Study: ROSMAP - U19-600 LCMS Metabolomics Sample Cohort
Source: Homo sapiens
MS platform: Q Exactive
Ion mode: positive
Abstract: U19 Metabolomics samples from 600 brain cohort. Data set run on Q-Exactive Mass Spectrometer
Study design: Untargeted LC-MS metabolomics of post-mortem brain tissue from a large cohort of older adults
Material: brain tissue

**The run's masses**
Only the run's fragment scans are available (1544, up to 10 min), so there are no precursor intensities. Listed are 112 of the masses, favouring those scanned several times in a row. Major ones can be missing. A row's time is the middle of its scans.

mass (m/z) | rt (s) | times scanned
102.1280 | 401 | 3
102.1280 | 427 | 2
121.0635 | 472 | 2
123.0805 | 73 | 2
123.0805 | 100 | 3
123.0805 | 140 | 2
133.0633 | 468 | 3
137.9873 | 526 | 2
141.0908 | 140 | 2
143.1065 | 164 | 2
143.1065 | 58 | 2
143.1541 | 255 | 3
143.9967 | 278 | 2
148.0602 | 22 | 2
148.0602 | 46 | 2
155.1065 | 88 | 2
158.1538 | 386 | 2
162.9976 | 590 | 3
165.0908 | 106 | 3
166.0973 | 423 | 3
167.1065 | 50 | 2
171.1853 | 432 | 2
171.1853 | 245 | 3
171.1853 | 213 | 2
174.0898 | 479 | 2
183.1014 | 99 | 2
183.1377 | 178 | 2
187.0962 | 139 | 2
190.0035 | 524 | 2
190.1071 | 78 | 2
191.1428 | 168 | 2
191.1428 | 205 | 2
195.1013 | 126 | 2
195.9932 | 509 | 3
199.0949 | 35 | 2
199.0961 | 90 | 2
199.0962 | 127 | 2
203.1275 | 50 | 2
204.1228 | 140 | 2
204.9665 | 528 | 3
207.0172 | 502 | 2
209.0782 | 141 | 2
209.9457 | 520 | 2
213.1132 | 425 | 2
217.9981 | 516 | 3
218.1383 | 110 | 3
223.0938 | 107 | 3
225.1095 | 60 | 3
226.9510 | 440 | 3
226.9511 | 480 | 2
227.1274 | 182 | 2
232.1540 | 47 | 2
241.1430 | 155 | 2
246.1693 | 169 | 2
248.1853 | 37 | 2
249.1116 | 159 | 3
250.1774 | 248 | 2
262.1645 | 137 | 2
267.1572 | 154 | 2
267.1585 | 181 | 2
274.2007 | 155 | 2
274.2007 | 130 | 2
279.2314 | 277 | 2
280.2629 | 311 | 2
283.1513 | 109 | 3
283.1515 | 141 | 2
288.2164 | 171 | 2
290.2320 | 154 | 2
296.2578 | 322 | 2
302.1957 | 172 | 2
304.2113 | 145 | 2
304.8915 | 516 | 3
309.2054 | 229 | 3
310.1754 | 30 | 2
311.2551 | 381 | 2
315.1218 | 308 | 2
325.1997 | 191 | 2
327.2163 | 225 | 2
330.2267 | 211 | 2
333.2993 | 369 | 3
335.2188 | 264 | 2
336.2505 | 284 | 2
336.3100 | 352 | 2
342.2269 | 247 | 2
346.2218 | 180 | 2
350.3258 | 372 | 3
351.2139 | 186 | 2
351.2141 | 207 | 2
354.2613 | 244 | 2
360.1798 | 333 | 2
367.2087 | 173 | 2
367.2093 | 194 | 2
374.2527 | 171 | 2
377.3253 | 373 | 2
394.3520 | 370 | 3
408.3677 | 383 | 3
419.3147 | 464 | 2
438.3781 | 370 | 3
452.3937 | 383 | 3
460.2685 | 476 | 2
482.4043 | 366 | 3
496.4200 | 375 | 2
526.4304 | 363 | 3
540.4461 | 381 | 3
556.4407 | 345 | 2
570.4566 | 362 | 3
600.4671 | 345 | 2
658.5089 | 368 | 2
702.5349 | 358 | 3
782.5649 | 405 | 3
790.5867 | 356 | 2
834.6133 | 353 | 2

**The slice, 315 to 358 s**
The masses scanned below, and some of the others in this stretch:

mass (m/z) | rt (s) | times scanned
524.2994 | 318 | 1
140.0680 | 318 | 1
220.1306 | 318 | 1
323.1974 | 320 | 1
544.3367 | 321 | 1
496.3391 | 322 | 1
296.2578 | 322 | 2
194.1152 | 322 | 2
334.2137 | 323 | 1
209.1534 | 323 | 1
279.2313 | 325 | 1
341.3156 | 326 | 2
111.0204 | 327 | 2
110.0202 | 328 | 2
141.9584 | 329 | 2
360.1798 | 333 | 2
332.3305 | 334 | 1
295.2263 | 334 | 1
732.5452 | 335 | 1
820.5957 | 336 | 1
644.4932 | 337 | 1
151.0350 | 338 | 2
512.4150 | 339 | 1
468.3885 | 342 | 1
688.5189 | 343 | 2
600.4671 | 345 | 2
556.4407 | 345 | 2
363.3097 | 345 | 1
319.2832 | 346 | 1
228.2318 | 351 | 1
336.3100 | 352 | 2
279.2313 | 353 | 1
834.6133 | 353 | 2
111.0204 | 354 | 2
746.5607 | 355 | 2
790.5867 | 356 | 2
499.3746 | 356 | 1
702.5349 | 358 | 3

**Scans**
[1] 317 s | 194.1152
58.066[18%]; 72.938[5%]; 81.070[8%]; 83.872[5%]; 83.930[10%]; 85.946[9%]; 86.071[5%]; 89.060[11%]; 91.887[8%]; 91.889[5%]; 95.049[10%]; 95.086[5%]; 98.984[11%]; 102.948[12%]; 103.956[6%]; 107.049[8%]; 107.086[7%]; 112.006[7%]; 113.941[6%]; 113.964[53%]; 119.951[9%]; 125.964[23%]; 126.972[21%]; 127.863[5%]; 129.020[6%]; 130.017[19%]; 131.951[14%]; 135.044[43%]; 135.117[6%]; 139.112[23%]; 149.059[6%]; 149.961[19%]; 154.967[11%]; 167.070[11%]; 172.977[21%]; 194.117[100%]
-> Likely inorganic or metal-containing ion. A better scan would help confirm this. (p = 0.78)

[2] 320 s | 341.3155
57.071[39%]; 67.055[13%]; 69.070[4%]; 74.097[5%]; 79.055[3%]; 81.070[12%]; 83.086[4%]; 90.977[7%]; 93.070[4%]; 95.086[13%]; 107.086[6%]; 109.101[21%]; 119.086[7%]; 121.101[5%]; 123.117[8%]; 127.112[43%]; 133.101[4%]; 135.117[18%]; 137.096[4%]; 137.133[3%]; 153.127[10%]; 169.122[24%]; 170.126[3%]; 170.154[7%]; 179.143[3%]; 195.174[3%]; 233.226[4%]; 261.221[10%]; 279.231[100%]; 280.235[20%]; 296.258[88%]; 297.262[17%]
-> Ion formula probably C20H41N2O2+. (p = 0.69).
Peak assignments:
- m/z 57.071 C4H9+
- m/z 67.055 C5H7+
- m/z 69.070 C5H9+
- m/z 74.097 C4H12N+
- m/z 81.070 C6H9+
- m/z 93.070 C7H9+
- m/z 95.086 C7H11+
- m/z 107.086 C8H11+
- m/z 109.101 C8H13+
- m/z 119.086 C9H11+
- m/z 121.101 C9H13+
- m/z 123.117 C9H15+
- m/z 127.112 C8H15O+
- m/z 135.117 C10H15+
- m/z 153.127 C10H17O+ (C10H24N2O lost)
- m/z 169.122 C10H17O2+ (C10H24N2 lost)
- m/z 170.154 C10H20NO+ (C10H21NO lost)
- m/z 296.258 C18H34NO2+ (C2H7N lost)

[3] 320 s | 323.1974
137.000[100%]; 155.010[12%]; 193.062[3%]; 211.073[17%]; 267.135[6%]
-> [M+H]+ of C15H31O5P, probably butyl 3-dibutoxyphosphorylpropanoate, CCCCOC(=O)CCP(=O)(OCCCC)OCCCC. (p = 0.73).
Peak assignments:
- m/z 137.000 C3H6O4P+ (C12H26O lost)
- m/z 155.010 C3H8O5P+ (C12H24 lost)
- m/z 211.073 C7H16O5P+ (C8H16 lost)
- m/z 267.135 C11H24O5P+ (C4H8 lost)
Structure candidates for C15H31O5P [M+H]+, most likely first:
- butyl 3-dibutoxyphosphorylpropanoate, CCCCOC(=O)CCP(=O)(OCCCC)OCCCC, p=0.73
- other, p=0.27

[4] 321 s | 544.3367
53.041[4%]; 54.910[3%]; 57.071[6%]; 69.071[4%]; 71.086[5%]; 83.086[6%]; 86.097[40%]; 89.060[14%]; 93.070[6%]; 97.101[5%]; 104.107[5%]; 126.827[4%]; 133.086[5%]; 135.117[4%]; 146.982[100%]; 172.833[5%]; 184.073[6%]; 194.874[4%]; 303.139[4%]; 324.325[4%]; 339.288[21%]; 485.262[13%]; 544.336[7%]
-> Likely the lipid LPC 18:1 (C26H52NO7P, [M+Na]+). (p = 0.87).
Peak assignments:
- m/z 57.071 C4H9+
- m/z 69.071 C5H9+
- m/z 71.086 C5H11+
- m/z 83.086 C6H11+
- m/z 86.097 C5H12N+
- m/z 93.070 C7H9+
- m/z 97.101 C7H13+
- m/z 104.107 C5H14NO+
- m/z 135.117 C10H15+
- m/z 146.982 C2H5NaO4P+
- m/z 544.336 precursor

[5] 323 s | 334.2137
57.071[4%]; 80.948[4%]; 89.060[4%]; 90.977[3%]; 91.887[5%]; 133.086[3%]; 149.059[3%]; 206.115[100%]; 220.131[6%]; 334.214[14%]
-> Ion formula probably C18H33KNO2+. Another ion of the same compound would help confirm this. Much of the strong signal is not assigned to this ion.

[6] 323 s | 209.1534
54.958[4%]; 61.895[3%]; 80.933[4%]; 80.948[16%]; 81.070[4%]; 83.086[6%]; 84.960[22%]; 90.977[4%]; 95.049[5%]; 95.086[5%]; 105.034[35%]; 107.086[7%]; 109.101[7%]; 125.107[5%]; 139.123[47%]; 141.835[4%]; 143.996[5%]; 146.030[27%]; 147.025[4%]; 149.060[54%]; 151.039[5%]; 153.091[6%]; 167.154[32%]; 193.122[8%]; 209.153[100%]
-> Ion formula probably C13H21O2+. A better scan would help confirm this. Much of the strong signal is not assigned to this ion.

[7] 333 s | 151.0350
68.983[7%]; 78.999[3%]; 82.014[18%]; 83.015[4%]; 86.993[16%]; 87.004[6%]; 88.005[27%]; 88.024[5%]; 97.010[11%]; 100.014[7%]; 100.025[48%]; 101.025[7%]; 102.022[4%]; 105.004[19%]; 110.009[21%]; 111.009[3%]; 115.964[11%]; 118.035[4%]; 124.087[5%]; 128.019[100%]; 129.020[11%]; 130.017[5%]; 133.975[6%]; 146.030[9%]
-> Reads as magnesium adduct ion (MgC5H7N2O2+). A better scan would help confirm this. (p = 0.77)

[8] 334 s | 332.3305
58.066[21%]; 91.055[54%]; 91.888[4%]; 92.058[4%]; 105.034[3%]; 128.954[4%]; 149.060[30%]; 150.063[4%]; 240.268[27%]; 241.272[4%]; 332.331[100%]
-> Likely Benzyl-dimethyl-tetradecylammonium, CCCCCCCCCCCCCC[N+](C)(C)Cc1ccccc1 or a close isomer (C23H42N, [M]+). (p = 0.90). Class: Benzene and substituted derivatives. A better scan would help confirm this.
Peak assignments:
- m/z 58.066 C3H8N+
- m/z 91.055 C7H7+
- m/z 240.268 C16H34N+ (C7H8 lost)
- m/z 332.331 precursor

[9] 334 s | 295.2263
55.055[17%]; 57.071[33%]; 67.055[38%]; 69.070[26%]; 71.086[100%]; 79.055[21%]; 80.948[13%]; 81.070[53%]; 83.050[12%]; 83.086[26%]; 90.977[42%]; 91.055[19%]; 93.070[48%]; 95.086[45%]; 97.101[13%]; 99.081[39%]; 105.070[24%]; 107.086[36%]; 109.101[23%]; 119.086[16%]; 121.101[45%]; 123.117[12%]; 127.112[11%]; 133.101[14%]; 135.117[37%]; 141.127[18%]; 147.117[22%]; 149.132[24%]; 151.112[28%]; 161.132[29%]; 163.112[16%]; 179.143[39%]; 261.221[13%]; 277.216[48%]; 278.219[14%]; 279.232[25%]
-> C18H31O3+; most likely C18H30O3 as [M+H]+. No structure assigned. (p = 0.94). Class: Fatty Acyls.
Peak assignments:
- m/z 55.055 C4H7+
- m/z 57.071 C4H9+
- m/z 67.055 C5H7+
- m/z 69.070 C5H9+
- m/z 71.086 C5H11+
- m/z 79.055 C6H7+
- m/z 81.070 C6H9+
- m/z 83.050 C5H7O+
- m/z 83.086 C6H11+
- m/z 91.055 C7H7+
- m/z 93.070 C7H9+
- m/z 95.086 C7H11+
- m/z 97.101 C7H13+ (C11H18O3 lost)
- m/z 99.081 C6H11O+ (C12H20O2 lost)
- m/z 105.070 C8H9+ (C10H22O3 lost)
- m/z 107.086 C8H11+ (C10H20O3 lost)
- m/z 109.101 C8H13+ (C10H18O3 lost)
- m/z 119.086 C9H11+ (C9H20O3 lost)
- m/z 121.101 C9H13+ (C9H18O3 lost)
- m/z 123.117 C9H15+ (C9H16O3 lost)
- m/z 127.112 C8H15O+ (C10H16O2 lost)
- m/z 133.101 C10H13+ (C8H18O3 lost)
- m/z 135.117 C10H15+ (C8H16O3 lost)
- m/z 141.127 C9H17O+ (C9H14O2 lost)
- m/z 147.117 C11H15+ (C7H16O3 lost)
- m/z 149.132 C11H17+ (C7H14O3 lost)
- m/z 151.112 C10H15O+ (C8H16O2 lost)
- m/z 161.132 C12H17+ (C6H14O3 lost)
- m/z 163.112 C11H15O+ (C7H16O2 lost)
- m/z 179.143 C12H19O+ (C6H12O2 lost)
- m/z 277.216 C18H29O2+ (H2O lost)

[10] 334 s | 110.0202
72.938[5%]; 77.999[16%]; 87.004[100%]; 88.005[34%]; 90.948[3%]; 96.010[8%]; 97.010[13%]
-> Likely inorganic or metal-containing ion. A better scan would help confirm this. (p = 0.89)

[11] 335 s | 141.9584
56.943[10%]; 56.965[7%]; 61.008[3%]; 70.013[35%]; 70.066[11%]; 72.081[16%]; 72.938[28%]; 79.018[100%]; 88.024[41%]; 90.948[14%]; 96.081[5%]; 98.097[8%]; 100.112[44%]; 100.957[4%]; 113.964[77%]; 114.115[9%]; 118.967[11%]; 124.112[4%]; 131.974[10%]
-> Reads as iron adduct ion (FeC3H4NO2+). A better scan would help confirm this. (p = 0.95)

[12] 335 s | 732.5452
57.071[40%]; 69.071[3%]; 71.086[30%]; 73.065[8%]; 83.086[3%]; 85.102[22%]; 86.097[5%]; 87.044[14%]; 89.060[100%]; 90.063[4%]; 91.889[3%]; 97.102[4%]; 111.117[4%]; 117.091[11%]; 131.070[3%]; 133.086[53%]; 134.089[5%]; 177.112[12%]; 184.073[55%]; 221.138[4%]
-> Small ions: 133.086 C6H13O3+, 117.091 C6H13O2+, 89.060 C4H9O2+, 87.044 C4H7O2+, 86.097 C5H12N+, 85.102 C6H13+, 73.065 C4H9O+. No confident formula. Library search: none.

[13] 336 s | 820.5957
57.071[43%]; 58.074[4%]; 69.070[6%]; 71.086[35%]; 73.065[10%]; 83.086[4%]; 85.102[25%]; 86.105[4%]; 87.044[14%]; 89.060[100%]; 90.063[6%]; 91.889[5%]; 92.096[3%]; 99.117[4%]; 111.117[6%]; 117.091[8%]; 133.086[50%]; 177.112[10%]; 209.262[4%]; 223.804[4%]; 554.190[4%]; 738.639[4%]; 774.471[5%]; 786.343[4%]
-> C40H86NO15+; most likely C40H82O15 as [M+NH4]+. No structure assigned. (p = 0.86).
Peak assignments:
- m/z 57.071 C4H9+
- m/z 69.070 C5H9+
- m/z 71.086 C5H11+
- m/z 73.065 C4H9O+
- m/z 83.086 C6H11+
- m/z 85.102 C6H13+
- m/z 87.044 C4H7O2+
- m/z 89.060 C4H9O2+
- m/z 99.117 C7H15+
- m/z 111.117 C8H15+
- m/z 117.091 C6H13O2+
- m/z 133.086 C6H13O3+
- m/z 177.112 C8H17O4+

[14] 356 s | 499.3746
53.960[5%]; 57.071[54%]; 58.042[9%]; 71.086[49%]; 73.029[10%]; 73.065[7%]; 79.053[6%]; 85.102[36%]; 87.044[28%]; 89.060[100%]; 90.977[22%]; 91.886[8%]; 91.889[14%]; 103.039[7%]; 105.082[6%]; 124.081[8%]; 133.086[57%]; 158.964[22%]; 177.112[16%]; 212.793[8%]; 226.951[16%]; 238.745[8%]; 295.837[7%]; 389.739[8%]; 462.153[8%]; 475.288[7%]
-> Small ions: 133.086 C6H13O3+, 103.039 C4H7O3+, 89.060 C4H9O2+, 87.044 C4H7O2+, 85.102 C6H13+, 73.029 C3H5O2+. No confident formula. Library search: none.

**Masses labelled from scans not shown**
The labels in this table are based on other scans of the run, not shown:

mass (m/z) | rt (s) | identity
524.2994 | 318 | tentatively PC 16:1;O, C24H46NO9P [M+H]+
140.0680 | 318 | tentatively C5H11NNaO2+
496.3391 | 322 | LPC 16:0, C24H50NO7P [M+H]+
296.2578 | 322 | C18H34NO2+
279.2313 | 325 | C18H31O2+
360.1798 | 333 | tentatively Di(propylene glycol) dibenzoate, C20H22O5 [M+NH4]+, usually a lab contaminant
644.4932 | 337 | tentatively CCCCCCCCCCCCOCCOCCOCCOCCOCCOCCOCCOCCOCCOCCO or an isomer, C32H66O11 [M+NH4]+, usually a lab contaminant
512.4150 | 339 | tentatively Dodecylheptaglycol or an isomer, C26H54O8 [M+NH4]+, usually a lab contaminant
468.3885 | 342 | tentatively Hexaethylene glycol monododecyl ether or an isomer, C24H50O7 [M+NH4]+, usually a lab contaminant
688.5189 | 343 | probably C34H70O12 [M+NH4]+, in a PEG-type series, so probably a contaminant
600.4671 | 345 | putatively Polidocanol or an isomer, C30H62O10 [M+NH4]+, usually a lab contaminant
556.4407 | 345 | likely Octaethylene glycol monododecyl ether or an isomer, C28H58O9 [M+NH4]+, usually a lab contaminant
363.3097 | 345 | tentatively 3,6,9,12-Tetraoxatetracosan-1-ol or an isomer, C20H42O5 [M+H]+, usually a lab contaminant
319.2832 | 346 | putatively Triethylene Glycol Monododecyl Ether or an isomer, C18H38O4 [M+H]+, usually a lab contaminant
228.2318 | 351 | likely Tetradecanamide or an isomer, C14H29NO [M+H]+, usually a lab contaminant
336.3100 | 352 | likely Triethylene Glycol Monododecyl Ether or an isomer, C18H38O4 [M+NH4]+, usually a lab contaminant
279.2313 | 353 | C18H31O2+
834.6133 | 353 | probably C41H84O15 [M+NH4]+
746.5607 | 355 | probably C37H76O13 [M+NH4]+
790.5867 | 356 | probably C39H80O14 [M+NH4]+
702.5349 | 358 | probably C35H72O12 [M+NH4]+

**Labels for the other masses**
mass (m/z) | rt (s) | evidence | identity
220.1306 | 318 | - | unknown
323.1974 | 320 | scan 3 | likely butyl 3-dibutoxyphosphorylpropanoate, C15H31O5P [M+H]+, usually a lab contaminant
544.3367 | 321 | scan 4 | likely LPC 18:1, C26H52NO7P [M+Na]+
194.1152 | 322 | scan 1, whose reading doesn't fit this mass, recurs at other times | unknown (perhaps background, or a peak's tail)
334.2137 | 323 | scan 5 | tentatively C18H33KNO2+ (the spectrum may be mixed)
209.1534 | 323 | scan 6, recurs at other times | tentatively C13H21O2+ (the spectrum may be mixed) (perhaps background, or a peak's tail)
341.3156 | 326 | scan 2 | tentatively C20H41N2O2+
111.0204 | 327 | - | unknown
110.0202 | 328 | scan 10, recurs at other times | probably an inorganic or metal-containing ion (perhaps background, or a peak's tail)
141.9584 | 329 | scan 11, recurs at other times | probably an iron adduct ion (perhaps background, or a peak's tail)
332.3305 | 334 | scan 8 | likely Benzyl-dimethyl-tetradecylammonium or an isomer, C23H42N [M]+, usually a lab contaminant
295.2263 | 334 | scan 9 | probably C18H30O3 [M+H]+
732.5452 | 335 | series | likely an ethoxylated polymer, in a series with steps of C2H4O
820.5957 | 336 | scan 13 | probably C40H82O15 [M+NH4]+, in a PEG-type series, so probably a contaminant
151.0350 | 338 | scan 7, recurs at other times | probably a magnesium adduct ion (perhaps background, or a peak's tail)
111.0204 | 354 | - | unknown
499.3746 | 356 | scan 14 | unknown